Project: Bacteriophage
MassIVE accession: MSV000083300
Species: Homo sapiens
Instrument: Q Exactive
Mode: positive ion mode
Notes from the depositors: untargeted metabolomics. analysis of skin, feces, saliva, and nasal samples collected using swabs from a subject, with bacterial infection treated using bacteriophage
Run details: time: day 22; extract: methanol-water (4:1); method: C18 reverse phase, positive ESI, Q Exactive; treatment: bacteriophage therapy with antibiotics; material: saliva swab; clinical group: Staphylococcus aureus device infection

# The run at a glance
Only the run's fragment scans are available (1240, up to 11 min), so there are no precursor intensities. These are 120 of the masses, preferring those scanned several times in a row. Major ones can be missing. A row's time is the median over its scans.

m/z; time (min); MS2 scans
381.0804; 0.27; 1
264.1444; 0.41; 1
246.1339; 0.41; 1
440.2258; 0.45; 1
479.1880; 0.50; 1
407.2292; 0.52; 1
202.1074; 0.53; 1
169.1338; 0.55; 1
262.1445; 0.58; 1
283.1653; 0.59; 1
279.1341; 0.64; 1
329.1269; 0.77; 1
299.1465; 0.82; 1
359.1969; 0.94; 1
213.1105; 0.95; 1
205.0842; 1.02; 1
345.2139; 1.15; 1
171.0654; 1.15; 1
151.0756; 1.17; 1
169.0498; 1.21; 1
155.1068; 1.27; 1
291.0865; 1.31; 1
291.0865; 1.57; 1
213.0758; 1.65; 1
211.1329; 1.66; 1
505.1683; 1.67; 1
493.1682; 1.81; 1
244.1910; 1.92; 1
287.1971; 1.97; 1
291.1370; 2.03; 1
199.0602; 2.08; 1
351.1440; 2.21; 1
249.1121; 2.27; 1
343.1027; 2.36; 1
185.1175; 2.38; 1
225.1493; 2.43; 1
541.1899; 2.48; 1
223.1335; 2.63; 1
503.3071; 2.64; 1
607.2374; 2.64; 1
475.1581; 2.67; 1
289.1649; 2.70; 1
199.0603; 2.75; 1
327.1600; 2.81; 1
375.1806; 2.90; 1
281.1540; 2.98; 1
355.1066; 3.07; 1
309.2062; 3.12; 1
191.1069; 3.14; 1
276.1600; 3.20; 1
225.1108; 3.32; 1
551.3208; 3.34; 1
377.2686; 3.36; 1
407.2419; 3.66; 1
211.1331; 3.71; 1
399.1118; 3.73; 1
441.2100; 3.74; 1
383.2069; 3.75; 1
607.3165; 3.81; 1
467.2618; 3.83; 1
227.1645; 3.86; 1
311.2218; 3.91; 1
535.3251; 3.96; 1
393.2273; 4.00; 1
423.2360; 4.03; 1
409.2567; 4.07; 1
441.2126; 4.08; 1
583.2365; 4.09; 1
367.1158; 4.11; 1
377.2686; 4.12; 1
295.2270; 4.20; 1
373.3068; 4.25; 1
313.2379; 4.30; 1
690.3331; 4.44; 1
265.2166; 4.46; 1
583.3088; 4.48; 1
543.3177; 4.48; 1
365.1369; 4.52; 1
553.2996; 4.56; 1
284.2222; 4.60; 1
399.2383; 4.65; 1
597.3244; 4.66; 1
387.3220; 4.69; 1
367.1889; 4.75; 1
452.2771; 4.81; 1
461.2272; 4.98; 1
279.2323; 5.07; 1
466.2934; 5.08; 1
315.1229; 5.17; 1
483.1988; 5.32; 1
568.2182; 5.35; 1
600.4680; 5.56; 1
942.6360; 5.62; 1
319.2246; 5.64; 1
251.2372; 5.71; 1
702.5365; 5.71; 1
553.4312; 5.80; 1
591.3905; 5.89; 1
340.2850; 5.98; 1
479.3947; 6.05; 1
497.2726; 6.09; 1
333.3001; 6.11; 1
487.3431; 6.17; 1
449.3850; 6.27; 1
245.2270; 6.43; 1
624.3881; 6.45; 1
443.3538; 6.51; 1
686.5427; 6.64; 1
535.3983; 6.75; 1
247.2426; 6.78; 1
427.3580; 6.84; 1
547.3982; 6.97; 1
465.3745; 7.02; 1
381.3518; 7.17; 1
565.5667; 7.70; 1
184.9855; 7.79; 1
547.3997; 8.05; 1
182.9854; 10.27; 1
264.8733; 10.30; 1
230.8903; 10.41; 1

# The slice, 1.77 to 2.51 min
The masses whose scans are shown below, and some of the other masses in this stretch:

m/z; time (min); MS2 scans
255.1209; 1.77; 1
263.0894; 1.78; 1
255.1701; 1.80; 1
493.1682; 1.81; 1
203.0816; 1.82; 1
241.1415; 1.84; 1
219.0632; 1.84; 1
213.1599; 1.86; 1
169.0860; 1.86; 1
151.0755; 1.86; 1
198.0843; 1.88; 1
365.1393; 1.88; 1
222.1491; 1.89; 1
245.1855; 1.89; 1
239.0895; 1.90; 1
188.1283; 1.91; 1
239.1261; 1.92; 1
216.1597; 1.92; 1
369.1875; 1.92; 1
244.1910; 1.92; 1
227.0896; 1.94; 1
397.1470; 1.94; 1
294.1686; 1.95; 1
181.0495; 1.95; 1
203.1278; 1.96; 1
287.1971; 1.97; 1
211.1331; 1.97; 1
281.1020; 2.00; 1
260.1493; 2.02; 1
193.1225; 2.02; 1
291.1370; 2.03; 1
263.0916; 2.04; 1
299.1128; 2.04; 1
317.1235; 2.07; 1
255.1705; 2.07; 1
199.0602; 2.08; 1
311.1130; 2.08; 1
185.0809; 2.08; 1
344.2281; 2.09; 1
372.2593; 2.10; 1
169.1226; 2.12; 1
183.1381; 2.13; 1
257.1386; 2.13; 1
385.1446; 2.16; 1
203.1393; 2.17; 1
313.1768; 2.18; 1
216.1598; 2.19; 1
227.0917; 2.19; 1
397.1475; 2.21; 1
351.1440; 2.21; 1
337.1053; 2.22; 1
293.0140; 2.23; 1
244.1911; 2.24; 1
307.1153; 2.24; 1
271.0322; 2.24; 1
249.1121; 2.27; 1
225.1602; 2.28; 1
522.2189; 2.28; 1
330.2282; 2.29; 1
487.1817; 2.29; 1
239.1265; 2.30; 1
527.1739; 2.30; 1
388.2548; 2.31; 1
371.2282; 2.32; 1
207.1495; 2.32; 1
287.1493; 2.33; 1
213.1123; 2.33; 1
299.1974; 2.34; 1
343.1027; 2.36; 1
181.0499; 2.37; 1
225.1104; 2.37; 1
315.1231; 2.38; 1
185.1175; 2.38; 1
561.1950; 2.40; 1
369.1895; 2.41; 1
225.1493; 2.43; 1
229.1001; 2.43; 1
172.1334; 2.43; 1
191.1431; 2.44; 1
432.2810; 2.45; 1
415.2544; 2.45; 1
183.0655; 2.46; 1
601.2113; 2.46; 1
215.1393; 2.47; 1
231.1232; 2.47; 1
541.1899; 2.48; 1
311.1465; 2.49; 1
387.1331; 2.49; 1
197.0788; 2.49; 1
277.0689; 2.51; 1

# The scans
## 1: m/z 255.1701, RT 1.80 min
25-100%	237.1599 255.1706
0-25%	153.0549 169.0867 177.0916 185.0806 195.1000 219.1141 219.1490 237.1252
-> Tentative composition C13H23N2O3+. This scan alone may not settle the call. Confidence 0.67.
Annotated peaks:
255.1706: precursor
237.1599: C13H21N2O2+ (H2O lost)
219.1490: C13H19N2O+ (2 H2O lost)
177.0916: C11H13O2+
169.0867: C9H13O3+ (C4H10N2 lost)
153.0549: C8H9O3+

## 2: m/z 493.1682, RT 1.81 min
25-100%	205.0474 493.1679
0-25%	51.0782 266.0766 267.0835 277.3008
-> Tentative composition C22H30NaO11+. This scan alone may not settle the call. Confidence 0.73.
Chance of each structure for C22H30O11 [M+Na]+:
COc1cc(C(O)C(CO)Oc2c(OC)cc(C(O)C(O)CO)cc2OC)cc(OC)c1O (in silico) (0.10)
something else (0.90)
Annotated peaks:
493.1679: precursor
267.0835: C11H16NaO6+
266.0766: C11H15NaO6+•
205.0474: C9H10NaO4+

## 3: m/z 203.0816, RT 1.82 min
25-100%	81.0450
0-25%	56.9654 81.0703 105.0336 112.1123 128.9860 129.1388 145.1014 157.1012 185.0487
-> Tentative composition C11H11N2O2+. Confidence 0.65.
Chance of each structure for C11H10N2O2 [M+H]+:
1H-imidazol-5-ylmethyl benzoate, O=C(OCc1cnc[nH]1)c1ccccc1 (0.16)
something else (0.84)
Annotated peaks:
105.0336: C7H5O+ (C4H6N2O lost)
81.0450: C4H5N2+

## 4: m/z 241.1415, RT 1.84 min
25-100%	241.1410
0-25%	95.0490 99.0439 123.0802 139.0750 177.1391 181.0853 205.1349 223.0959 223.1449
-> Fragments with one fitting formula: 99.0439 C5H7O2+. No confident formula. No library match.

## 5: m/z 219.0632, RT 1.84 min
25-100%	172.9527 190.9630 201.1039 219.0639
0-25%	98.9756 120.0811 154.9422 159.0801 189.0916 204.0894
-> No confident formula. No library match.

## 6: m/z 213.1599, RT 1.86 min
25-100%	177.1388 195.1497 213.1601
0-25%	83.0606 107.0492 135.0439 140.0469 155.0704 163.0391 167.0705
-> Likely formula C11H20N2O2 ([M+H]+, ion C11H21N2O2+). Confidence 0.96.
Annotated peaks:
213.1601: precursor
195.1497: C11H19N2O+ (H2O lost)
177.1388: C11H17N2+ (2 H2O lost)
107.0492: C7H7O+
83.0606: C4H7N2+

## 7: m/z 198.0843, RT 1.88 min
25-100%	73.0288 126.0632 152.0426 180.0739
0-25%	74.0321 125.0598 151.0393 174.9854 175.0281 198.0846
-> The ion is C10H13O4+. What was isolated is the M+1 isotope of that ion.

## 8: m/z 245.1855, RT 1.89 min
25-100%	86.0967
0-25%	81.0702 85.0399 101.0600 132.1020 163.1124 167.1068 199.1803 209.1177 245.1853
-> Likely formula C12H24N2O3 ([M+H]+, ion C12H25N2O3+). Confidence 0.96.
Chance of each structure for C12H24N2O3 [M+H]+:
Leucylleucine, CC(C)CC(N)C(=O)NC(CC(C)C)C(=O)O (0.22)
H-Leu-Ile-OH, CCC(C)C(NC(=O)C(N)CC(C)C)C(=O)O (0.10)
something else (0.68)
Annotated peaks:
245.1853: precursor
167.1068: C10H15O2+
132.1020: C6H14NO2+
86.0967: C5H12N+
85.0399: C3H5N2O+

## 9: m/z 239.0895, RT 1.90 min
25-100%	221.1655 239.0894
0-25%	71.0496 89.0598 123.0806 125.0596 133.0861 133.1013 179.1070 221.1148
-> The ion is C10H16NaO5+. This scan alone may not settle the call.

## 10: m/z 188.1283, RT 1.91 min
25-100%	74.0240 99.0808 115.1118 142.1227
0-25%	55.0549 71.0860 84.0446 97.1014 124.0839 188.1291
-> Tentatively 2-amino-4-oxononanoic acid, CCCCCC(=O)CC(N)C(=O)O (C9H17NO3, [M+H]+). Confidence 0.69.
Chance of each structure for C9H17NO3 [M+H]+:
2-amino-4-oxononanoic acid, CCCCCC(=O)CC(N)C(=O)O (0.69)
something else (0.31)
Annotated peaks:
188.1291: precursor
142.1227: C8H16NO+ (CH2O2 lost)
115.1118: C7H15O+ (C2H3NO2 lost)
99.0808: C6H11O+ (C3H7NO2 lost)
97.1014: C7H13+ (C2H5NO3 lost)
84.0446: C4H6NO+
74.0240: C2H4NO2+
71.0860: C5H11+
55.0549: C4H7+

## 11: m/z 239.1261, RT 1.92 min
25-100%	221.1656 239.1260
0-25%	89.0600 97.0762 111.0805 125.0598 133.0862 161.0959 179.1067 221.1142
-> Tentative composition C11H20NaO4+.

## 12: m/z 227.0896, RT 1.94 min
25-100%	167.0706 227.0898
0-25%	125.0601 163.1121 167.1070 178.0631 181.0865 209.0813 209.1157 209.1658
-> No confident formula. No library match.

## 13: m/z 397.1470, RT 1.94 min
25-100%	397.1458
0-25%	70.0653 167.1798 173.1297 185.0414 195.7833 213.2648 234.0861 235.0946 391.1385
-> Neutral losses: C6H10O5 to 235.0946. Fragments with one fitting formula: 167.1798 C12H23+, 70.0653 C4H8N+. No confident formula. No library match.

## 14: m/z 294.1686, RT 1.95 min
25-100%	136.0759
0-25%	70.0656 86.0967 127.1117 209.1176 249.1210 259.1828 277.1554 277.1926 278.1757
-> Fragments with one fitting formula: 136.0759 C8H10NO+, 86.0967 C5H12N+, 70.0656 C4H8N+. No confident formula. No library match.

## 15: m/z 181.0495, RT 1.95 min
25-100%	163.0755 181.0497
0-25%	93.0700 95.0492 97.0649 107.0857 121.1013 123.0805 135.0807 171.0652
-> The ion is C9H9O4+.

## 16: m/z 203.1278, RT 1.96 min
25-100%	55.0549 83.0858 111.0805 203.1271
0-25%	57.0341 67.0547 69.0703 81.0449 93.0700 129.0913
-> The ion is C10H19O4+. Confidence 1.00.
Chance of each structure:
O=C(CCCCCCO)OCC(O)CO as [M+H-H2O]+ (in silico) (0.11)
2,3-dihydroxypropyl hept-4-enoate, CCC=CCCC(=O)OCC(O)CO as [M+H]+ (0.04)
something else (0.85)
Annotated peaks:
203.1271: precursor
129.0913: C7H13O2+ (C3H6O2 lost)
111.0805: C7H11O+ (C3H8O3 lost)
93.0700: C7H9+
83.0858: C6H11+
69.0703: C5H9+
67.0547: C5H7+
57.0341: C3H5O+
55.0549: C4H7+

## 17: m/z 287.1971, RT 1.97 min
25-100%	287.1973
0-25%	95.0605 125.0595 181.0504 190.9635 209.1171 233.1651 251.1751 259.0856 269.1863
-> Tentative composition C14H27N2O4+. Confidence 0.69.
Annotated peaks:
287.1973: precursor
269.1863: C14H25N2O3+ (H2O lost)
251.1751: C14H23N2O2+ (2 H2O lost)
233.1651: C14H21N2O+ (3 H2O lost)
209.1171: C12H17O3+
125.0595: C7H9O2+
95.0605: C5H7N2+

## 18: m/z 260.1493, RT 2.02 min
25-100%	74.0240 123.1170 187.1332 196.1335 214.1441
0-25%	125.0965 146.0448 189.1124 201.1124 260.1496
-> Likely formula C12H21NO5 ([M+H]+, ion C12H22NO5+). Confidence 0.94.
Annotated peaks:
260.1496: precursor
214.1441: C11H20NO3+ (CH2O2 lost)
201.1124: C10H17O4+ (C2H5NO lost)
196.1335: C11H18NO2+ (CH2O2 + H2O lost)
189.1124: C9H17O4+ (C3H5NO lost)
187.1332: C10H19O3+ (C2H3NO2 lost)
146.0448: C5H8NO4+
125.0965: C8H13O+
123.1170: C9H15+
74.0240: C2H4NO2+

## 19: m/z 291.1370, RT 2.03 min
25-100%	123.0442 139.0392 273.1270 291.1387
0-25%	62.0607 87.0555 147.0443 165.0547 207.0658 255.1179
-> Neutral losses: H2O to 273.1270. Candidate ion formulas, none certain: C12H23N2O4S+ 0.81. If right, neutral C12H22N2O4S, [M+H]+. Assuming C12H23N2O4S+: assigned ions: 273.1270 C12H21N2O3S+, 165.0547 C9H9O3+, 147.0443 C9H7O2+, 139.0392 C7H7O3+, 123.0442 C7H7O2+, 87.0555 C3H7N2O+, 62.0607 C2H8NO+. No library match.

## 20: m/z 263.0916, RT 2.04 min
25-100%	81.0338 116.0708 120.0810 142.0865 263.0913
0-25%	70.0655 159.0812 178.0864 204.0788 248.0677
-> Fragments with one fitting formula: 142.0865 C7H12NO2+, 120.0810 C8H10N+, 116.0708 C5H10NO2+, 81.0338 C5H5O+, 70.0655 C4H8N+. No confident formula. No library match.

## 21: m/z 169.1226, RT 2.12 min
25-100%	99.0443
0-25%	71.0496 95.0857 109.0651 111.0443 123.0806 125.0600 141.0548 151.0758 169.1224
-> The ion is C10H17O2+. Confidence 1.00.
Annotated peaks:
169.1224: precursor
125.0600: C7H9O2+ (C3H8 lost)
123.0806: C8H11O+ (C2H6O lost)
111.0443: C6H7O2+ (C4H10 lost)
109.0651: C7H9O+ (C3H8O lost)
99.0443: C5H7O2+ (C5H10 lost)
95.0857: C7H11+ (C3H6O2 lost)
71.0496: C4H7O+ (C6H10O lost)

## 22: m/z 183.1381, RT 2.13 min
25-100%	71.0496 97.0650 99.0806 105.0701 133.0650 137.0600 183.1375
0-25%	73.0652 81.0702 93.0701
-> Likely formula C11H18O2 ([M+H]+, ion C11H19O2+). Confidence 0.81.
Annotated peaks:
183.1375: precursor
105.0701: C8H9+
99.0806: C6H11O+ (C5H8O lost)
97.0650: C6H9O+ (C5H10O lost)
93.0701: C7H9+ (C4H10O2 lost)
81.0702: C6H9+
73.0652: C4H9O+
71.0496: C4H7O+

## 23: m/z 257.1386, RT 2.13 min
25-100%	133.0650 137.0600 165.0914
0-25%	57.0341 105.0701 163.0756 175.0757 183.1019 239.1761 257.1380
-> The ion is C13H21O5+. Confidence 1.00. Likely class: Phenol ethers.
Annotated peaks:
257.1380: precursor
183.1019: C10H15O3+ (C3H6O2 lost)
175.0757: C11H11O2+
165.0914: C10H13O2+ (C3H8O3 lost)
163.0756: C10H11O2+
137.0600: C8H9O2+
133.0650: C9H9O+
105.0701: C8H9+
57.0341: C3H5O+

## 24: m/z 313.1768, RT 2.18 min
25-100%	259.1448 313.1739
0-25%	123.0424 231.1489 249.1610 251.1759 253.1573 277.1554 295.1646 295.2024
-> Neutral losses: 2 H2O to 277.1554, 3 H2O to 259.1448, CH2O2 + H2O to 249.1610. Candidate ion formulas, none certain: C15H25N2O5+ 0.85. If right, neutral C15H24N2O5, [M+H]+. Assuming C15H25N2O5+: fragments: 295.1646 C15H23N2O4+, 277.1554 C15H21N2O3+, 259.1448 C15H19N2O2+, 251.1759 C14H23N2O2+, 249.1610 C14H21N2O2+, 231.1489 C14H19N2O+. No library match.

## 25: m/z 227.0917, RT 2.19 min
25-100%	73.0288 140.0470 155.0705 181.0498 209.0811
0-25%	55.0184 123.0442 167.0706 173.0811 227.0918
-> [M+H]+ of C11H14O5, probably COc1cc(C(=O)CCO)cc(OC)c1O. Confidence 0.73.
Chance of each structure for C11H14O5 [M+H]+:
COc1cc(C(=O)CCO)cc(OC)c1O (0.73)
something else (0.27)
Annotated peaks:
227.0918: precursor
209.0811: C11H13O4+ (H2O lost)
181.0498: C9H9O4+ (C2H6O lost)
155.0705: C8H11O3+ (piece *c1cc(OC)c(O)c(OC)c1)
140.0470: C7H8O3+•
123.0442: C7H7O2+
73.0288: C3H5O2+
55.0184: C3H3O+

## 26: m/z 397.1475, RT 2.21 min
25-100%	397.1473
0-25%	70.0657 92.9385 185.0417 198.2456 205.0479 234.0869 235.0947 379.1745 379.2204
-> Neutral losses: C6H10O5 to 235.0947. Fragments with one fitting formula: 70.0657 C4H8N+. No confident formula. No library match.

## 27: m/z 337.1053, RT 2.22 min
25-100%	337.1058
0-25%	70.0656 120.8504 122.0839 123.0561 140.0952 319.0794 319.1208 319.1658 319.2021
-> Fragments with one fitting formula: 123.0561 C6H7N2O+, 70.0656 C4H8N+. No confident formula. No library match.

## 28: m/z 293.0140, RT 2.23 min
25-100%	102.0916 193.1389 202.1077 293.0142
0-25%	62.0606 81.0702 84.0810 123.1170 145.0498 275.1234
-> The ion is C9H10N4NaO2S2+. This ion alone may not settle the call.

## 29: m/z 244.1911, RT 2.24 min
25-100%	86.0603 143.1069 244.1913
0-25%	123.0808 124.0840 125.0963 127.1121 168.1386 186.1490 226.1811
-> Likely formula C13H25NO3 ([M+H]+, ion C13H26NO3+). Confidence 0.84.
Annotated peaks:
244.1913: precursor
226.1811: C13H24NO2+ (H2O lost)
186.1490: C10H20NO2+ (C3H6O lost)
168.1386: C10H18NO+ (C3H8O2 lost)
143.1069: C8H15O2+
125.0963: C8H13O+
123.0808: C8H11O+
86.0603: C4H8NO+

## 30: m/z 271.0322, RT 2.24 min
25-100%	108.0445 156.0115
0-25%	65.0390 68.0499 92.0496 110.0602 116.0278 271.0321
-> Neutral formula C9H10N4O2S2 ([M+H]+); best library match sulfamethizole, SMILES Cc1nnc(NS(=O)(=O)c2ccc(N)cc2)s1.
Annotated peaks:
271.0321: precursor
156.0115: C6H6NO2S+ (piece *S(=O)(=O)c1ccc(N)cc1)
116.0278: C3H6N3S+
110.0602: C6H8NO+
108.0445: C6H6NO+
92.0496: C6H6N+ (piece *c1ccc(N)cc1)

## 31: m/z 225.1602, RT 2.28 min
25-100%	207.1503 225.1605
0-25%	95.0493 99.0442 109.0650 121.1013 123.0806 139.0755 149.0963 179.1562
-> The ion is C12H21N2O2+. Confidence 1.00.
Annotated peaks:
225.1605: precursor
207.1503: C12H19N2O+ (H2O lost)
149.0963: C10H13O+ (C2H8N2O lost)
139.0755: C8H11O2+ (C4H10N2 lost)
123.0806: C8H11O+
121.1013: C9H13+
109.0650: C7H9O+
99.0442: C5H7O2+
95.0493: C6H7O+

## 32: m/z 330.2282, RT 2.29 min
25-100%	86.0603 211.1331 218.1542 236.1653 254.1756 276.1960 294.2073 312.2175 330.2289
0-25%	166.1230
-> The ion is C17H32NO5+. Confidence 0.98.
Annotated peaks:
330.2289: precursor
312.2175: C17H30NO4+ (H2O lost)
294.2073: C17H28NO3+ (2 H2O lost)
276.1960: C17H26NO2+ (3 H2O lost)
254.1756: C14H24NO3+ (C3H8O2 lost)
236.1653: C14H22NO2+
218.1542: C14H20NO+
211.1331: C12H19O3+
166.1230: C10H16NO+
86.0603: C4H8NO+

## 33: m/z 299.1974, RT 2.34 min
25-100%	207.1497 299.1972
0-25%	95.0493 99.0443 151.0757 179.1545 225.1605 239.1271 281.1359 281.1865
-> Ion C15H27N2O4+; neutral C15H26N2O4, RDBE 4; structure open.
Annotated peaks:
299.1972: precursor
281.1865: C15H25N2O3+ (H2O lost)
225.1605: C12H21N2O2+ (C3H6O2 lost)
207.1497: C12H19N2O+ (C3H8O3 lost)
179.1545: C11H19N2+
151.0757: C9H11O2+
99.0443: C5H7O2+
95.0493: C6H7O+

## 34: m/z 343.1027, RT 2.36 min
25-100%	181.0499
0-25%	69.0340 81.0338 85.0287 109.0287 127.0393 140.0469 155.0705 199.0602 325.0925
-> [M+H-H2O]+ of C15H20O10; a weak lead is COc1cc(C(=O)OCC2OC(O)C(O)C(O)C2O)cc(OC)c1O or something close to it. Confidence 0.59.
Annotated peaks:
325.0925: C15H17O8+ (H2O lost)
181.0499: C9H9O4+
155.0705: C8H11O3+
109.0287: C6H5O2+
85.0287: C4H5O2+
81.0338: C5H5O+

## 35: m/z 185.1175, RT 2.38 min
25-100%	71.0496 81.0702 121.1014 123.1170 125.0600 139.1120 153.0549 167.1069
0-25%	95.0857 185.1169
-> The ion is C10H17O3+. Confidence 1.00.
Annotated peaks:
185.1169: precursor
167.1069: C10H15O2+ (H2O lost)
139.1120: C9H15O+ (CH2O2 lost)
125.0600: C7H9O2+ (C3H8O lost)
123.1170: C9H15+ (CH2O3 lost)
121.1014: C9H13+ (CH2O2 + H2O lost)
95.0857: C7H11+ (C3H6O3 lost)
81.0702: C6H9+
71.0496: C4H7O+

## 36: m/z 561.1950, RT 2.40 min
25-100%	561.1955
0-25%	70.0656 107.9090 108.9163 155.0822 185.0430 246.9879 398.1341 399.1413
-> Neutral losses: C6H10O5 to 399.1413. Fragments with one fitting formula: 155.0822 C7H11N2O2+, 70.0656 C4H8N+. No confident formula. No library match.

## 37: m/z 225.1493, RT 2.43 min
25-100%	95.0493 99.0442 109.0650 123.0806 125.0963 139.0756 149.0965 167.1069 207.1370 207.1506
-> Likely formula C13H20O3 ([M+H]+, ion C13H21O3+). Confidence 0.88.
Annotated peaks:
167.1069: C10H15O2+ (C3H6O lost)
149.0965: C10H13O+ (C3H8O2 lost)
139.0756: C8H11O2+ (C5H10O lost)
125.0963: C8H13O+
123.0806: C8H11O+
109.0650: C7H9O+
99.0442: C5H7O2+
95.0493: C6H7O+

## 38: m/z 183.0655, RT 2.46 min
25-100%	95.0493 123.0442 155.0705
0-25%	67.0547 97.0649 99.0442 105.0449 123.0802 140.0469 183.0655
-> The ion is C9H11O4+. Confidence 1.00.
Annotated peaks:
183.0655: precursor
155.0705: C8H11O3+ (CO lost)
140.0469: C7H8O3+•
123.0442: C7H7O2+ (C2H4O2 lost)
95.0493: C6H7O+ (C3H4O3 lost)

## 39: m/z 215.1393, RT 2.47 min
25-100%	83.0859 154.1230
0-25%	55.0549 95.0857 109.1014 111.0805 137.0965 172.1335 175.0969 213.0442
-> Likely formula C10H18N2O3 ([M+H]+, ion C10H19N2O3+). Confidence 0.99.
Chance of each structure for C10H18N2O3 [M+H]+:
Dethiobiotin, CC1NC(=O)NC1CCCCCC(=O)O (0.48)
2-[1-[(carbamoylamino)methyl]cyclohexyl]acetic acid, NC(=O)NCC1(CC(=O)O)CCCCC1 (0.07)
something else (0.45)
Annotated peaks:
172.1335: C9H18NO2+ (HNCO lost)
154.1230: C9H16NO+ (CH3NO2 lost)
137.0965: C9H13O+ (CH6N2O2 lost)
111.0805: C7H11O+
109.1014: C8H13+
95.0857: C7H11+
83.0859: C6H11+
55.0549: C4H7+

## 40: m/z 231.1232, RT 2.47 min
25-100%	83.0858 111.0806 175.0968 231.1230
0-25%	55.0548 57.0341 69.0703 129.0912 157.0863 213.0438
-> Level 3: related to the [M+H]+ ion of Suberyl glycine, O=C(O)CCCCCCC(=O)NCC(=O)O, with +CH -N (-0.9952 Da). Formula C11H18O5, [M+H]+. Treat the relationship as a lead only.
Annotated peaks:
231.1230: precursor
175.0968: C8H15O4+ (C3H4O lost)
157.0863: C8H13O3+ (C3H6O2 lost)
129.0912: C7H13O2+
111.0806: C7H11O+
83.0858: C6H11+
69.0703: C5H9+
55.0548: C4H7+

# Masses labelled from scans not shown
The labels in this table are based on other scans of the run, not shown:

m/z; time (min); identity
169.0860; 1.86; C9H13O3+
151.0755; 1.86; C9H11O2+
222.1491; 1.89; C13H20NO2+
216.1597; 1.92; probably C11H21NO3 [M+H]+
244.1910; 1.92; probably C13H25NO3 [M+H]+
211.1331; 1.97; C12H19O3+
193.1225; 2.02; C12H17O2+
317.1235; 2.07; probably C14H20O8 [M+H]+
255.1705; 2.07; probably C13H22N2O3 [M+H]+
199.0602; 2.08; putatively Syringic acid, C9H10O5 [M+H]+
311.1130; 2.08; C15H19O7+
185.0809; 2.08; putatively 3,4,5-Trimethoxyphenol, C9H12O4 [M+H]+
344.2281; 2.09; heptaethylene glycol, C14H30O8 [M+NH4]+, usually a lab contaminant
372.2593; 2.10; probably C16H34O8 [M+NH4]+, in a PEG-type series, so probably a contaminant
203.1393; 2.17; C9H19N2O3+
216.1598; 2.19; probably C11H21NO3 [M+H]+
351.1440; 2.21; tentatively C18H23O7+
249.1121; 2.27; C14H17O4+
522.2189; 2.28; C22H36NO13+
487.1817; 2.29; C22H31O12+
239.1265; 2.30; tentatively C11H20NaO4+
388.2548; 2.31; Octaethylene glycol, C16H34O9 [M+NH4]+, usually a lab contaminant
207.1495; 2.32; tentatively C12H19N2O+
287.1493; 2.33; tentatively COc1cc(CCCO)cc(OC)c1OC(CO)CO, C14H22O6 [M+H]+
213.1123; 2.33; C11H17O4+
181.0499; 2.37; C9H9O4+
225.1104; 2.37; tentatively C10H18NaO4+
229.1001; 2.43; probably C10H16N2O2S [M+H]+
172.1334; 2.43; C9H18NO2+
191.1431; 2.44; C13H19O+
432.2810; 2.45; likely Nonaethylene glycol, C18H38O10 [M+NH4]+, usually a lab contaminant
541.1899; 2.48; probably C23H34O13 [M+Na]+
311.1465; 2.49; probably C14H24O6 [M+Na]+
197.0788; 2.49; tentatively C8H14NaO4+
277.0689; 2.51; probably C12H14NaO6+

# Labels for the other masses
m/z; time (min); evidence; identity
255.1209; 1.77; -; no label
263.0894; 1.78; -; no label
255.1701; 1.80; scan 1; tentatively C13H23N2O3+
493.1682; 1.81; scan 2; tentatively C22H30NaO11+
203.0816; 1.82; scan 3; tentatively C11H11N2O2+
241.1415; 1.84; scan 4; no label
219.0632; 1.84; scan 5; no label
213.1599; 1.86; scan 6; probably C11H20N2O2 [M+H]+
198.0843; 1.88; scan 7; perhaps an isotope peak of C10H13O4+
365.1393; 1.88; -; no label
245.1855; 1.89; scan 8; probably C12H24N2O3 [M+H]+
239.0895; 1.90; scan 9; probably C10H16NaO5+
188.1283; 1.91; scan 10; tentatively 2-amino-4-oxononanoic acid, C9H17NO3 [M+H]+
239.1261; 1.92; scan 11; tentatively C11H20NaO4+
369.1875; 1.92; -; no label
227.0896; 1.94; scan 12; no label
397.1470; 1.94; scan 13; no label
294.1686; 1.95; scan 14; no label
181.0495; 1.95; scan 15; probably C9H9O4+
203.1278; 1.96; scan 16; C10H19O4+
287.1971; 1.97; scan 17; tentatively C14H27N2O4+
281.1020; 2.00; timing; probably [M+H-2H2O]+ of the molecule that gives 317.1235 (C14H20O8)
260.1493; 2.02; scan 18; probably C12H21NO5 [M+H]+
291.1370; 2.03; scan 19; no label
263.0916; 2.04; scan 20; no label
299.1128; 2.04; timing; probably [M+H-H2O]+ of the molecule that gives 317.1235 (C14H20O8)
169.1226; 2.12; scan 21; C10H17O2+
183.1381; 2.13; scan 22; probably C11H18O2 [M+H]+
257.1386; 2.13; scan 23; C13H21O5+
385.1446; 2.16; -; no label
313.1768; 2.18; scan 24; no label
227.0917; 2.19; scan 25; likely COc1cc(C(=O)CCO)cc(OC)c1O, C11H14O5 [M+H]+
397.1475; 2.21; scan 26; no label
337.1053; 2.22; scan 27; no label
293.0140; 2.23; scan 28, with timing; probably [M+Na]+ of the molecule that gives 271.0322 (putatively sulfamethizole), often an added standard
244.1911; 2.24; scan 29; probably C13H25NO3 [M+H]+
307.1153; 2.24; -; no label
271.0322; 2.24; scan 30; putatively sulfamethizole, C9H10N4O2S2 [M+H]+, often an added standard
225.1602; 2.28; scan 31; C12H21N2O2+
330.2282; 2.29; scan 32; C17H32NO5+
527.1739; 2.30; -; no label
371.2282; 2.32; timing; probably [M+H]+ of the molecule that gives 388.2548 (Octaethylene glycol), usually a lab contaminant
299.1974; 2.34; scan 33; C15H27N2O4+
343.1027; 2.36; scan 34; tentatively COc1cc(C(=O)OCC2OC(O)C(O)C(O)C2O)cc(OC)c1O or an isomer, C15H20O10 [M+H-H2O]+
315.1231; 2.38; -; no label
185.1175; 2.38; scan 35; C10H17O3+
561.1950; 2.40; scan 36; no label
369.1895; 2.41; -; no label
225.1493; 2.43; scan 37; probably C13H20O3 [M+H]+
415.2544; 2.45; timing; probably [M+H]+ of the molecule that gives 432.2810 (likely Nonaethylene glycol), usually a lab contaminant
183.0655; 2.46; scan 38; C9H11O4+
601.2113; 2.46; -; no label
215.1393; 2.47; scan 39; probably C10H18N2O3 [M+H]+
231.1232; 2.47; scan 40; probably C11H18O5 [M+H]+
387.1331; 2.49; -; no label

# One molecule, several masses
- At 2.07 min, 3 masses probably come from one molecule, C14H20O8: 317.1235 [M+H]+, 299.1128 [M+H-H2O]+ and 281.1020 [M+H-2H2O]+.
- At 2.24 min, 2 masses probably come from one molecule, putatively sulfamethizole (C9H10N4O2S2), often an added standard: 271.0322 [M+H]+ and 293.0140 [M+Na]+.
- At 2.31 min, 2 masses probably come from one molecule, Octaethylene glycol (C16H34O9), usually a lab contaminant: 388.2548 [M+NH4]+ and 371.2282 [M+H]+.
- At 2.45 min, 2 masses probably come from one molecule, likely Nonaethylene glycol (C18H38O10), usually a lab contaminant: 432.2810 [M+NH4]+ and 415.2544 [M+H]+.